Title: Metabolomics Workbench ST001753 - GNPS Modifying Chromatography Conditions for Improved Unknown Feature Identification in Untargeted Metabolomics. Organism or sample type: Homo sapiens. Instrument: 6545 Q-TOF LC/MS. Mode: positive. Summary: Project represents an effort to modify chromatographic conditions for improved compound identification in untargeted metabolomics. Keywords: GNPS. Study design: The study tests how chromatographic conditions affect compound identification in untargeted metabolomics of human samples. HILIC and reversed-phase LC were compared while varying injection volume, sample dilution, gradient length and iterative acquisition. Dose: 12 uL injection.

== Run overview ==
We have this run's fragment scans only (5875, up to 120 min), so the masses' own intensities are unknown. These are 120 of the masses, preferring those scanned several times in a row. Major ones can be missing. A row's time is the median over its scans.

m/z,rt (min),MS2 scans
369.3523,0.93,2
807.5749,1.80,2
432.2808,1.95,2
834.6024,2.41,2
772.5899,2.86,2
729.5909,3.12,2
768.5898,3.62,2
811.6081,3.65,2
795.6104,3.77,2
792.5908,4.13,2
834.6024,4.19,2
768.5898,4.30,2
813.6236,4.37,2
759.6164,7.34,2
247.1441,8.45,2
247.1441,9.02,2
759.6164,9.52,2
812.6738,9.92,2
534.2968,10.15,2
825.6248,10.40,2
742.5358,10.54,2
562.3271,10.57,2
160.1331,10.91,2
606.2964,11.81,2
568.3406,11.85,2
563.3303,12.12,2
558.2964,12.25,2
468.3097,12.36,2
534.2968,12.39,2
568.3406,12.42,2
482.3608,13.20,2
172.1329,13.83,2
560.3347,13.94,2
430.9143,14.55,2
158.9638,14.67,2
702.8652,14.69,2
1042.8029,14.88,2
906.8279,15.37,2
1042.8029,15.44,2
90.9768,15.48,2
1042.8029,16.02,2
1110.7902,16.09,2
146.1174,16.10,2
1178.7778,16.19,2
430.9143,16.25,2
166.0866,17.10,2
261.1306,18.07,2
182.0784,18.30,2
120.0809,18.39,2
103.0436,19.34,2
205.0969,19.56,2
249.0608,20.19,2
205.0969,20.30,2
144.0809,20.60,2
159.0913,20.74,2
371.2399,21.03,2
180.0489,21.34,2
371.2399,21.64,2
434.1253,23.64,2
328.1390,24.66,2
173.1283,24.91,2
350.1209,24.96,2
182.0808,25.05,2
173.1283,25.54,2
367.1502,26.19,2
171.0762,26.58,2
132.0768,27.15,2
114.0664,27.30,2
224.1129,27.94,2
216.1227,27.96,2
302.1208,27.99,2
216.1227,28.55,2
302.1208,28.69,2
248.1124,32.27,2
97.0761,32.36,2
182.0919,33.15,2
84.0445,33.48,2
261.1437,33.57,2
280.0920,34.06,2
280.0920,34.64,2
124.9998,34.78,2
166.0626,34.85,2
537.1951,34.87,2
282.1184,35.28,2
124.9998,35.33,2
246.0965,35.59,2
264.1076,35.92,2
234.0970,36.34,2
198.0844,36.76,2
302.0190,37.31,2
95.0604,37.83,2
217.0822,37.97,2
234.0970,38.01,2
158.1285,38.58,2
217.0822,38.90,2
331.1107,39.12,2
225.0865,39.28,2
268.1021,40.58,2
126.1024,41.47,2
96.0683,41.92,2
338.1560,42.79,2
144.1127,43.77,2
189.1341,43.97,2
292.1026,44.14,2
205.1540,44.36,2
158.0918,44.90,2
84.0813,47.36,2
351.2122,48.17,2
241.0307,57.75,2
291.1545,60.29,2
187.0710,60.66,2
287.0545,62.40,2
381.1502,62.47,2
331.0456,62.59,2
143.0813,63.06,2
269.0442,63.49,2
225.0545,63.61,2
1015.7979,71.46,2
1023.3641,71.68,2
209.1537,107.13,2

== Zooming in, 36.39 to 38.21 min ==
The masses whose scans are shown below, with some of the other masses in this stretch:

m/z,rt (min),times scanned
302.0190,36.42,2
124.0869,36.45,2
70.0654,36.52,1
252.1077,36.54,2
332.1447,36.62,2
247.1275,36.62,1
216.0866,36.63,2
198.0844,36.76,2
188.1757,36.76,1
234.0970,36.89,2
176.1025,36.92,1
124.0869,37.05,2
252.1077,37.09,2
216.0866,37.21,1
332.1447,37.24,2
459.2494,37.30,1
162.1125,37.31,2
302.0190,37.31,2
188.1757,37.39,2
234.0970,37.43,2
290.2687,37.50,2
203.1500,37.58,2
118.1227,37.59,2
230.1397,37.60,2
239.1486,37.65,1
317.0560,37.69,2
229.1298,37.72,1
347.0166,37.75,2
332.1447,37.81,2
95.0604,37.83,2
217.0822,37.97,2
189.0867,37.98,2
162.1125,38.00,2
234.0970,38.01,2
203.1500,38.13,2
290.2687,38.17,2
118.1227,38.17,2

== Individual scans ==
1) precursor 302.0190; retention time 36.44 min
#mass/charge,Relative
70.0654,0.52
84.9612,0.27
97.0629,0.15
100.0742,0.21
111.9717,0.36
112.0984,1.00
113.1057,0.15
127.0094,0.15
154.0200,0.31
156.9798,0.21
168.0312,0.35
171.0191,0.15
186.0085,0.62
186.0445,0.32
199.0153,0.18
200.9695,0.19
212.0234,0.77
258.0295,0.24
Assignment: Mass differences fit CO2 to 258.0295. Fragments with one fitting formula: 70.0654 C4H8N+. Commonly read as 70.0654 (proline immonium), though other structures fit.

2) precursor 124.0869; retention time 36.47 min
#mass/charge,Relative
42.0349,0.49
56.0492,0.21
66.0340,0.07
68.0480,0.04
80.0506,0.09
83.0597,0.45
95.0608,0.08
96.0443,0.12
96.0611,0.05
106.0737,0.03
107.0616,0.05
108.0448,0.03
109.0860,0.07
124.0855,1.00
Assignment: The ion is C6H10N3+. This scan alone may not settle the call.

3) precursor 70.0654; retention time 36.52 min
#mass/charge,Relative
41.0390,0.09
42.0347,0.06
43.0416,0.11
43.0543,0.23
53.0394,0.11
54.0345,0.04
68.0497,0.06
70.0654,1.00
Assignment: C4H8N+; most likely C4H7N as [M+H]+. No structure assigned. Estimated probability 0.82.
Chance of each structure for C4H7N [M+H]+:
  0.13 1-Pyrroline, C1=NCCC1
  0.87 other
Peaks:
  41.0390 C3H5+
  42.0347 C2H4N+
  43.0543 C3H7+
  53.0394 C4H5+
  54.0345 C3H4N+
  70.0654 C4H8N+ precursor

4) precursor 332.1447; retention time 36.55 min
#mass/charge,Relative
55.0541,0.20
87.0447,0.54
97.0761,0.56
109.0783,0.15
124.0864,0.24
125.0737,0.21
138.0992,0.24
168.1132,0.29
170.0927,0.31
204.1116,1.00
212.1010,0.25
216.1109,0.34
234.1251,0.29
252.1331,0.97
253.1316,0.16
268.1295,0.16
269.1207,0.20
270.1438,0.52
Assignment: C13H22N3O7+; most likely C13H21N3O7 as [M+H]+. No structure assigned. Estimated probability 0.94.
Chance of each structure for C13H21N3O7 [M+H]+:
  0.08 Cn1cnc(CC(NCC(=O)C(O)C(O)C(O)CO)C(=O)O)c1 (in silico)
  0.04 Cn1cnc(CC(NCC2(O)OC(CO)C(O)C2O)C(=O)O)c1 (in silico)
  0.88 other
Peaks:
  55.0541 C4H7+
  87.0447 C4H7O2+
  97.0761 C5H9N2+
  124.0864 C6H10N3+
  168.1132 C8H14N3O+
  170.0927 C7H12N3O2+
  252.1331 C12H18N3O3+
  268.1295 C12H18N3O4+
  270.1438 C12H20N3O4+

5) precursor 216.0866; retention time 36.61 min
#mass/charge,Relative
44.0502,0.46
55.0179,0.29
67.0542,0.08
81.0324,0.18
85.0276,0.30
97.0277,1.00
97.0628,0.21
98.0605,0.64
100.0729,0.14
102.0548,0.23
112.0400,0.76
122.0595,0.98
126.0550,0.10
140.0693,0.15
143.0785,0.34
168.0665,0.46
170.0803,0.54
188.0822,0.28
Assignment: The ion is C9H14NO5+. Estimated probability 0.97.
Peaks:
  44.0502 C2H6N+
  55.0179 C3H3O+
  67.0542 C5H7+
  81.0324 C5H5O+
  85.0276 C4H5O2+
  97.0277 C5H5O2+
  98.0605 C5H8NO+
  102.0548 C4H8NO2+
  112.0400 C5H6NO2+
  122.0595 C7H8NO+
  126.0550 C6H8NO2+
  170.0803 C8H12NO3+

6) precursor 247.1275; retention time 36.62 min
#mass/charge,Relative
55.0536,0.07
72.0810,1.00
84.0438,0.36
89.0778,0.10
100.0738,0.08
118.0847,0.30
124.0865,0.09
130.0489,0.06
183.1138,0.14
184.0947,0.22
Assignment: C10H19N2O5+; most likely C10H18N2O5 as [M+H]+. No structure assigned. Estimated probability 0.87. Likely class: Carboxylic acids and derivatives. This scan alone may not settle the call.
Chance of each structure for C10H18N2O5 [M+H]+:
  0.37 gamma-glutamylvaline, CC(C)C(NC(=O)CCC(N)C(=O)O)C(=O)O
  0.07 2-amino-5-[[(1S)-1-carboxybutyl]amino]-5-oxopentanoic acid, CCCC(NC(=O)CCC(N)C(=O)O)C(=O)O
  0.03 H-glu-val-oh, CC(C)C(NC(=O)C(N)CCC(=O)O)C(=O)O
  0.53 other
Peaks:
  55.0536 C4H7+
  72.0810 C4H10N+
  84.0438 C4H6NO+
  130.0489 C5H8NO3+

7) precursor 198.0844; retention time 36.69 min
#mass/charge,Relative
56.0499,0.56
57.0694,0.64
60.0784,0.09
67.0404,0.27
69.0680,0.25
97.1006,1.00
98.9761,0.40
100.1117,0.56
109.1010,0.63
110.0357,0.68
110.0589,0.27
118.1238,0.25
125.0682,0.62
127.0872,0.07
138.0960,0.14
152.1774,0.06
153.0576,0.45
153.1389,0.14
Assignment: Fragments with one fitting formula: 127.0872 C6H11N2O+, 56.0499 C3H6N+.

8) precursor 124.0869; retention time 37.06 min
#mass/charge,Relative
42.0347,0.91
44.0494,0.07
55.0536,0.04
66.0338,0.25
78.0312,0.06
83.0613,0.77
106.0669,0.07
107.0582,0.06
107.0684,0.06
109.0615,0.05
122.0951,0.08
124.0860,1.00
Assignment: The ion is C6H10N3+. This scan alone may not settle the call. Estimated probability 0.98.
Peaks:
  42.0347 C2H4N+
  44.0494 C2H6N+
  55.0536 C4H7+
  66.0338 C4H4N+
  124.0860 C6H10N3+ precursor

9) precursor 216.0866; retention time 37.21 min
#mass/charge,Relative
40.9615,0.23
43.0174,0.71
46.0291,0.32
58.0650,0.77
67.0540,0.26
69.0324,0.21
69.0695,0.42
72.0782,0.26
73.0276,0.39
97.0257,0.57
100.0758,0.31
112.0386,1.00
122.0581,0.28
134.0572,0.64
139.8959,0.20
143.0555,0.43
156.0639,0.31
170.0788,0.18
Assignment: Ion formula probably C9H14NO5+. Estimated probability 0.79.
Peaks:
  43.0174 C2H3O+
  46.0291 CH4NO+
  58.0650 C3H8N+
  67.0540 C5H7+
  69.0695 C5H9+
  73.0276 C3H5O2+
  100.0758 C5H10NO+
  112.0386 C5H6NO2+

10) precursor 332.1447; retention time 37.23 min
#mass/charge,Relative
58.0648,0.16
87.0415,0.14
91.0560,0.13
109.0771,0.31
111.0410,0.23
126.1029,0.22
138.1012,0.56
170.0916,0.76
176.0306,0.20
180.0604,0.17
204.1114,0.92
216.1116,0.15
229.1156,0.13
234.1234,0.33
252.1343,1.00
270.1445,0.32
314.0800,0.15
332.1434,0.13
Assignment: Ion formula probably C13H22N3O7+. This scan alone may not settle the call. Estimated probability 0.71.
Peaks:
  58.0648 C3H8N+
  126.1029 C6H12N3+
  170.0916 C7H12N3O2+
  176.0306 C4H6N3O5+
  180.0604 C4H10N3O5+
  234.1234 C12H16N3O2+
  252.1343 C12H18N3O3+
  270.1445 C12H20N3O4+
  332.1434 C13H22N3O7+ precursor

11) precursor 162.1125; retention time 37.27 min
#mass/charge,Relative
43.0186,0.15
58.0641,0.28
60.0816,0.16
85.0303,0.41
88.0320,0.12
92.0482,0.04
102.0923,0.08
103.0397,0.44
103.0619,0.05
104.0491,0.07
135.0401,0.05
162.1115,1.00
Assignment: The ion is C7H16NO3+. Estimated probability 0.98. Likely class: Organonitrogen compounds. This scan alone may not settle the call.
Peaks:
  43.0186 C2H3O+
  58.0641 C3H8N+
  60.0816 C3H10N+
  103.0397 C4H7O3+
  162.1115 C7H16NO3+ precursor

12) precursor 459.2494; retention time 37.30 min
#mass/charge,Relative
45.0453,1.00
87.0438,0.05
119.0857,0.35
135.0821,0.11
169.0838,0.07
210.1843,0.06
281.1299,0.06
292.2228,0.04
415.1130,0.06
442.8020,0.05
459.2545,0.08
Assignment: Fragments with one fitting formula: 119.0857 C9H11+, 87.0438 C4H7O2+.

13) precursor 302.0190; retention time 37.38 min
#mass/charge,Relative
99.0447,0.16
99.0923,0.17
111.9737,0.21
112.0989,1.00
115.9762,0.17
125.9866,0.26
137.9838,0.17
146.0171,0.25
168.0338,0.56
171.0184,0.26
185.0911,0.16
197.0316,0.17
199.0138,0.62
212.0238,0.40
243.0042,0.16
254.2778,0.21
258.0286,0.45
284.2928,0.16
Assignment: Mass differences fit CO2 to 258.0286, C6H8O6 to 125.9866. Fragments with one fitting formula: 99.0923 C5H11N2+, 99.0447 C5H7O2+.

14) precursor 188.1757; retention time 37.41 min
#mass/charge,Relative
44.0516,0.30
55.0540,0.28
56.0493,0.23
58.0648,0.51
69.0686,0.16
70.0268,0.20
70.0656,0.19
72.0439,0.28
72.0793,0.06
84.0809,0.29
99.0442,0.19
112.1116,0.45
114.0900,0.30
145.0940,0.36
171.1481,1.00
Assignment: Level 3: C9H21N3O | [M+H]+ | N8-Acetylspermidine or isomer | CC(O)=NCCCCNCCCN. (Organic acids and derivatives / Carboximidic acids and derivatives).
Peaks:
  55.0540 C4H7+
  58.0648 C3H8N+
  70.0656 C4H8N+
  72.0439 C3H6NO+
  84.0809 C5H10N+
  112.1116 C7H14N+
  171.1481 C9H19N2O+

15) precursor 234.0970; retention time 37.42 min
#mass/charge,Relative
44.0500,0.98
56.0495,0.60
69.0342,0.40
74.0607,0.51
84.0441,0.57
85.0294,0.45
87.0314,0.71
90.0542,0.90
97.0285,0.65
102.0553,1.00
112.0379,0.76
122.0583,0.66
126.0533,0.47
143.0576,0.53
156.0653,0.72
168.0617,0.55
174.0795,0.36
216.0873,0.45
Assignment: The ion is C9H16NO6+. Estimated probability 0.97. Likely class: Carboxylic acids and derivatives. This scan alone may not settle the call.
Peaks:
  44.0500 C2H6N+
  56.0495 C3H6N+
  69.0342 C4H5O+
  74.0607 C3H8NO+
  84.0441 C4H6NO+
  90.0542 C3H8NO2+
  97.0285 C5H5O2+
  102.0553 C4H8NO2+
  156.0653 C7H10NO3+
  216.0873 C9H14NO5+

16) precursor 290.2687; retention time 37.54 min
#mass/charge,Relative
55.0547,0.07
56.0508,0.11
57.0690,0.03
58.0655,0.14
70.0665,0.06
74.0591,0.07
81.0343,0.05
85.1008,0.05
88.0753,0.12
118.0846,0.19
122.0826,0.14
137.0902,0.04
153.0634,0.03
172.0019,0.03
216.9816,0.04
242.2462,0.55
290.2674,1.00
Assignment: The ion is C16H36NO3+. This scan alone may not settle the call.

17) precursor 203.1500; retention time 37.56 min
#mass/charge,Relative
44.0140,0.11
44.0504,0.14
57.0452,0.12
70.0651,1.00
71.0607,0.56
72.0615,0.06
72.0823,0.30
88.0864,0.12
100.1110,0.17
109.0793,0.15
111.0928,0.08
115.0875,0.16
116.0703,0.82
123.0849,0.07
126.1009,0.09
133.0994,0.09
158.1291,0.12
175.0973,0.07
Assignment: [M+H]+ of C8H18N4O2, probably Symmetric dimethylarginine, CN=C(NC)NCCCC(N)C(=O)O. Estimated probability 0.85. Likely class: Carboxylic acids and derivatives. This scan alone may not settle the call.
Chance of each structure for C8H18N4O2 [M+H]+:
  0.85 Symmetric dimethylarginine, CN=C(NC)NCCCC(N)C(=O)O
  0.15 other
Peaks:
  44.0140 CH2NO+
  44.0504 C2H6N+
  57.0452 C2H5N2+
  70.0651 C4H8N+
  71.0607 C3H7N2+
  88.0864 C3H10N3+
  100.1110 C6H14N+
  116.0703 C5H10NO2+ (piece *CCCC(N)C(=O)O)
  158.1291 C7H16N3O+

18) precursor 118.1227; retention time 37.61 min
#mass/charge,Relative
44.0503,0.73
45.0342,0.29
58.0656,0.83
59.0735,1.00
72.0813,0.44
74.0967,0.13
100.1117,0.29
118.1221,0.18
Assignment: [M+H]+ of C6H15NO, probably N,N-Diethylethanolamine, CCN(CC)CCO. Estimated probability 0.80. Likely class: Organonitrogen compounds.
Chance of each structure for C6H15NO [M+H]+:
  0.80 N,N-Diethylethanolamine, CCN(CC)CCO
  0.20 other
Peaks:
  44.0503 C2H6N+
  45.0342 C2H5O+
  58.0656 C3H8N+
  72.0813 C4H10N+
  74.0967 C4H12N+
  100.1117 C6H14N+
  118.1221 C6H16NO+ precursor

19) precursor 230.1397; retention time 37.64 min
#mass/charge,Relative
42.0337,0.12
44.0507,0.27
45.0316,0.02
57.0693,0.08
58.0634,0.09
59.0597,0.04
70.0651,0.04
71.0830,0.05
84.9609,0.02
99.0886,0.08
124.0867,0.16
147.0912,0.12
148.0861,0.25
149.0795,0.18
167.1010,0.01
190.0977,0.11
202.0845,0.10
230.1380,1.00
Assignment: Fragments with one fitting formula: 148.0861 C8H10N3+, 147.0912 C9H11N2+, 124.0867 C6H10N3+, 70.0651 C4H8N+, 59.0597 C2H7N2+, 57.0693 C4H9+, 42.0337 C2H4N+.

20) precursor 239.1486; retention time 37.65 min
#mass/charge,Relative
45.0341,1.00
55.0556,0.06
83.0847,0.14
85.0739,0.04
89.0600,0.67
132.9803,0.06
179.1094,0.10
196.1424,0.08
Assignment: Likely pentaethylene glycol, OCCOCCOCCOCCOCCO or a close isomer (C10H22O6, [M+H]+). Estimated probability 0.77. Likely class: Organooxygen compounds.
Chance of each structure for C10H22O6 [M+H]+:
  0.37 pentaethylene glycol, OCCOCCOCCOCCOCCO
  0.63 other
Peaks:
  45.0341 C2H5O+
  83.0847 C6H11+
  89.0600 C4H9O2+

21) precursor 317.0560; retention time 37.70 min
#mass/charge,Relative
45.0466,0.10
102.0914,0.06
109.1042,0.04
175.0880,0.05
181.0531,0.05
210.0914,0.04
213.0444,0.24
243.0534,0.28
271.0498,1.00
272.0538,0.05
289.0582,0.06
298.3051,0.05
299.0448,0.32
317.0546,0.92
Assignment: Formula candidates: C9H19O8P2+ 0.57; C10H13N4O6S+ 0.18. The first would be C9H18O8P2 as [M+H]+. If C9H19O8P2+: assigned product ions: 299.0448 C9H17O7P2+, 289.0582 C8H19O7P2+, 271.0498 C8H17O6P2+, 243.0534 C7H17O5P2+, 213.0444 C6H15O4P2+. Mass differences fit H2O to 299.0448, CH2O2 to 271.0498.

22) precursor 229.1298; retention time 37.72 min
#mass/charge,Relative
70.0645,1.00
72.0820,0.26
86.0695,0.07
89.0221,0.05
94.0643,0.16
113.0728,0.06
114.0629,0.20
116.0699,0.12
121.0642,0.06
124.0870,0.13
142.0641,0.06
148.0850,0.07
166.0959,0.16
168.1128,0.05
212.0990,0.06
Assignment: C9H17N4O3+; most likely C9H16N4O3 as [M+H]+. No structure assigned. Estimated probability 0.88. Likely class: Carboxylic acids and derivatives. This scan alone may not settle the call.
Chance of each structure for C9H16N4O3 [M+H]+:
  0.15 CC1NC(=NCCCC(N)C(=O)O)N=C1O
  0.85 other
Peaks:
  70.0645 C4H8N+
  94.0643 C6H8N+
  116.0699 C5H10NO2+
  124.0870 C6H10N3+
  168.1128 C8H14N3O+

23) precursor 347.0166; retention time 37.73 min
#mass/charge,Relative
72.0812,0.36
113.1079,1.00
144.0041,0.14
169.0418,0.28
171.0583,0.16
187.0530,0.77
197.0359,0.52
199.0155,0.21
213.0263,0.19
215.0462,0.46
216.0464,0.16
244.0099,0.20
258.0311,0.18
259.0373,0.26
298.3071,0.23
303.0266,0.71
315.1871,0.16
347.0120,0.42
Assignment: Mass differences fit CO2 to 303.0266. Fragments with one fitting formula: 113.1079 C6H13N2+, 72.0812 C4H10N+.

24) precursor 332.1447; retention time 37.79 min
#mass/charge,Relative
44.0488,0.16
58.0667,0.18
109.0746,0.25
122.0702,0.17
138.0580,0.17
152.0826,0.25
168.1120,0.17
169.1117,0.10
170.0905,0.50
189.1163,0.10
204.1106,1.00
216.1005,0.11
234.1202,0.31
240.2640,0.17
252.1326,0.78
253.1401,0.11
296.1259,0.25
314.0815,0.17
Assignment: C13H22N3O7+; most likely C13H21N3O7 as [M+H]+. No structure assigned. This scan alone may not settle the call. Estimated probability 0.87.
Peaks:
  44.0488 C2H6N+
  122.0702 C6H8N3+
  152.0826 C7H10N3O+
  168.1120 C8H14N3O+

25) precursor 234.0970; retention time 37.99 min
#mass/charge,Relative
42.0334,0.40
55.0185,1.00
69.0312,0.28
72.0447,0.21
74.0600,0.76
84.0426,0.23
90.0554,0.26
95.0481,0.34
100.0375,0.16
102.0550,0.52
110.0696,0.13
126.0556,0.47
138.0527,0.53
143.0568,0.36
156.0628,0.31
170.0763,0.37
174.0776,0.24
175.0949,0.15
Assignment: C9H16NO6+; most likely C9H15NO6 as [M+H]+. No structure assigned. Estimated probability 0.74.
Chance of each structure for C9H15NO6 [M+H]+:
  0.13 CC(=O)NC1C2OCC(CO)(O2)C(O)C1O
  0.06 C=CC(=O)NC1OC(CO)C(O)C(O)C1O
  0.03 C=CC(=O)NC1C(O)OC(CO)C(O)C1O (in silico)
  0.78 other
Peaks:
  42.0334 C2H4N+
  55.0185 C3H3O+
  72.0447 C3H6NO+
  74.0600 C3H8NO+
  90.0554 C3H8NO2+
  95.0481 C6H7O+
  102.0550 C4H8NO2+
  126.0556 C6H8NO2+

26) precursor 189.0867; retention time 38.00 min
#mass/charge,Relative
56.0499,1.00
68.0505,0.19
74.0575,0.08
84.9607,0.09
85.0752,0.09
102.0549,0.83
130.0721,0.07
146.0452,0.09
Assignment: C7H13N2O4+; most likely C7H12N2O4 as [M+H]+. No structure assigned. Estimated probability 0.80. Likely class: Carboxylic acids and derivatives.
Chance of each structure for C7H12N2O4 [M+H]+:
  0.14 2-[3-(carboxymethyl)imidazolidin-1-yl]acetic acid, O=C(O)CN1CCN(CC(=O)O)C1
  0.86 other
Peaks:
  56.0499 C3H6N+
  85.0752 C4H9N2+
  102.0549 C4H8NO2+
  146.0452 C5H8NO4+

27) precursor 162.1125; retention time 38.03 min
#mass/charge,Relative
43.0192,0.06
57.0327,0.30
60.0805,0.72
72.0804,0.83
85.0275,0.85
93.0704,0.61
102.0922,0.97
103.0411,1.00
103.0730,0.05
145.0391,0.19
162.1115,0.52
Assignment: The ion is C7H16NO3+. Estimated probability 1.00.
Peaks:
  57.0327 C3H5O+
  60.0805 C3H10N+
  72.0804 C4H10N+
  85.0275 C4H5O2+
  102.0922 C5H12NO+
  162.1115 C7H16NO3+ precursor

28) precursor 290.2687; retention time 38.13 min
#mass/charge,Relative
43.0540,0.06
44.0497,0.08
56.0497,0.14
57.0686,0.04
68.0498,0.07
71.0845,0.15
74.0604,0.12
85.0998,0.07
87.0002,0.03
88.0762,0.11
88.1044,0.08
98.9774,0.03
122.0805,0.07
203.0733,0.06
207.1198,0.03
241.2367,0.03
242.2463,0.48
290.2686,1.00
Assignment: C16H36NO3+; most likely C16H35NO3 as [M+H]+. No structure assigned. Estimated probability 0.83. Likely class: Organonitrogen compounds.
Chance of each structure for C16H35NO3 [M+H]+:
  0.29 N,N-bis(2-hydroxyethyl)dodecan-1-amine oxide, CCCCCCCCCCCC[N+]([O-])(CCO)CCO
  0.71 other
Peaks:
  43.0540 C3H7+
  44.0497 C2H6N+
  56.0497 C3H6N+
  68.0498 C4H6N+
  71.0845 C5H11+
  74.0604 C3H8NO+
  88.0762 C4H10NO+
  122.0805 C4H12NO3+
  242.2463 C15H32NO+
  290.2686 C16H36NO3+ precursor

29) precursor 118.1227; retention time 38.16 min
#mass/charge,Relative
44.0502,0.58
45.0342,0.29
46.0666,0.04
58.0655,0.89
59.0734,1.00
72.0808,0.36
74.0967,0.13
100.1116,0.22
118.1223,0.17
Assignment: [M+H]+ of C6H15NO, probably N,N-Diethylethanolamine, CCN(CC)CCO. Estimated probability 0.80. Likely class: Organonitrogen compounds.
Chance of each structure for C6H15NO [M+H]+:
  0.80 N,N-Diethylethanolamine, CCN(CC)CCO
  0.20 other
Peaks:
  44.0502 C2H6N+
  45.0342 C2H5O+
  58.0655 C3H8N+
  72.0808 C4H10N+
  74.0967 C4H12N+
  100.1116 C6H14N+
  118.1223 C6H16NO+ precursor

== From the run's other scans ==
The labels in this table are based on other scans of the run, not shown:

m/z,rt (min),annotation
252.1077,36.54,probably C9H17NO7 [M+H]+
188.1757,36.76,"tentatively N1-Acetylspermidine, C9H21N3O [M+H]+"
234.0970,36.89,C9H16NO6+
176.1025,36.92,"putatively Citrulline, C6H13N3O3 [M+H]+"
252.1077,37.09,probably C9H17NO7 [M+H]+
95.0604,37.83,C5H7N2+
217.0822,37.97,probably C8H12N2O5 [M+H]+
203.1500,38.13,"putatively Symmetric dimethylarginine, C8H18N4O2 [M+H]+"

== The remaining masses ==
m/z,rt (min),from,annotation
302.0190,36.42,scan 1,unassigned
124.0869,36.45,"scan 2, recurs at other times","probably C6H10N3+ (perhaps background, or a peak's tail)"
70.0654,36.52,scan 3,probably C4H7N [M+H]+
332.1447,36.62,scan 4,probably C13H21N3O7 [M+H]+
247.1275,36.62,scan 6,probably C10H18N2O5 [M+H]+
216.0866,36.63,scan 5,C9H14NO5+
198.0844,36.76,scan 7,unassigned
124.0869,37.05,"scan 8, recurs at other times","probably C6H10N3+ (perhaps background, or a peak's tail)"
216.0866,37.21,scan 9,tentatively C9H14NO5+
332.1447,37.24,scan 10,tentatively C13H22N3O7+
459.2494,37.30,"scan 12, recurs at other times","unassigned (perhaps background, or a peak's tail)"
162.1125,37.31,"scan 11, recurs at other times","probably C7H16NO3+ (perhaps background, or a peak's tail)"
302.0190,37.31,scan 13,unassigned
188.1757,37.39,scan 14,"tentatively N8-Acetylspermidine or an isomer, C9H21N3O [M+H]+"
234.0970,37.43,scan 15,probably C9H16NO6+
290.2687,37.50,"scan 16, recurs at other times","probably C16H36NO3+ (perhaps background, or a peak's tail)"
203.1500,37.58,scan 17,"likely Symmetric dimethylarginine, C8H18N4O2 [M+H]+"
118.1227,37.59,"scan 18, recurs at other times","likely N,N-Diethylethanolamine, C6H15NO [M+H]+, usually a lab contaminant (perhaps background, or a peak's tail)"
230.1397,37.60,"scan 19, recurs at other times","unassigned (perhaps background, or a peak's tail)"
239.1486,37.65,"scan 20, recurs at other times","likely pentaethylene glycol or an isomer, C10H22O6 [M+H]+, usually a lab contaminant (perhaps background, or a peak's tail)"
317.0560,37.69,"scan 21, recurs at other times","unassigned (perhaps background, or a peak's tail)"
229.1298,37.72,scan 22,probably C9H16N4O3 [M+H]+
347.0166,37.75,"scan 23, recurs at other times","unassigned (perhaps background, or a peak's tail)"
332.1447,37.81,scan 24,probably C13H21N3O7 [M+H]+
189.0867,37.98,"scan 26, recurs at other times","probably C7H12N2O4 [M+H]+ (perhaps background, or a peak's tail)"
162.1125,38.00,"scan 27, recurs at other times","C7H16NO3+ (perhaps background, or a peak's tail)"
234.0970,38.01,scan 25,probably C9H15NO6 [M+H]+
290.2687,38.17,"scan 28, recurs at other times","probably C16H35NO3 [M+H]+ (perhaps background, or a peak's tail)"
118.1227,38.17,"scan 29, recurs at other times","likely N,N-Diethylethanolamine, C6H15NO [M+H]+, usually a lab contaminant (perhaps background, or a peak's tail)"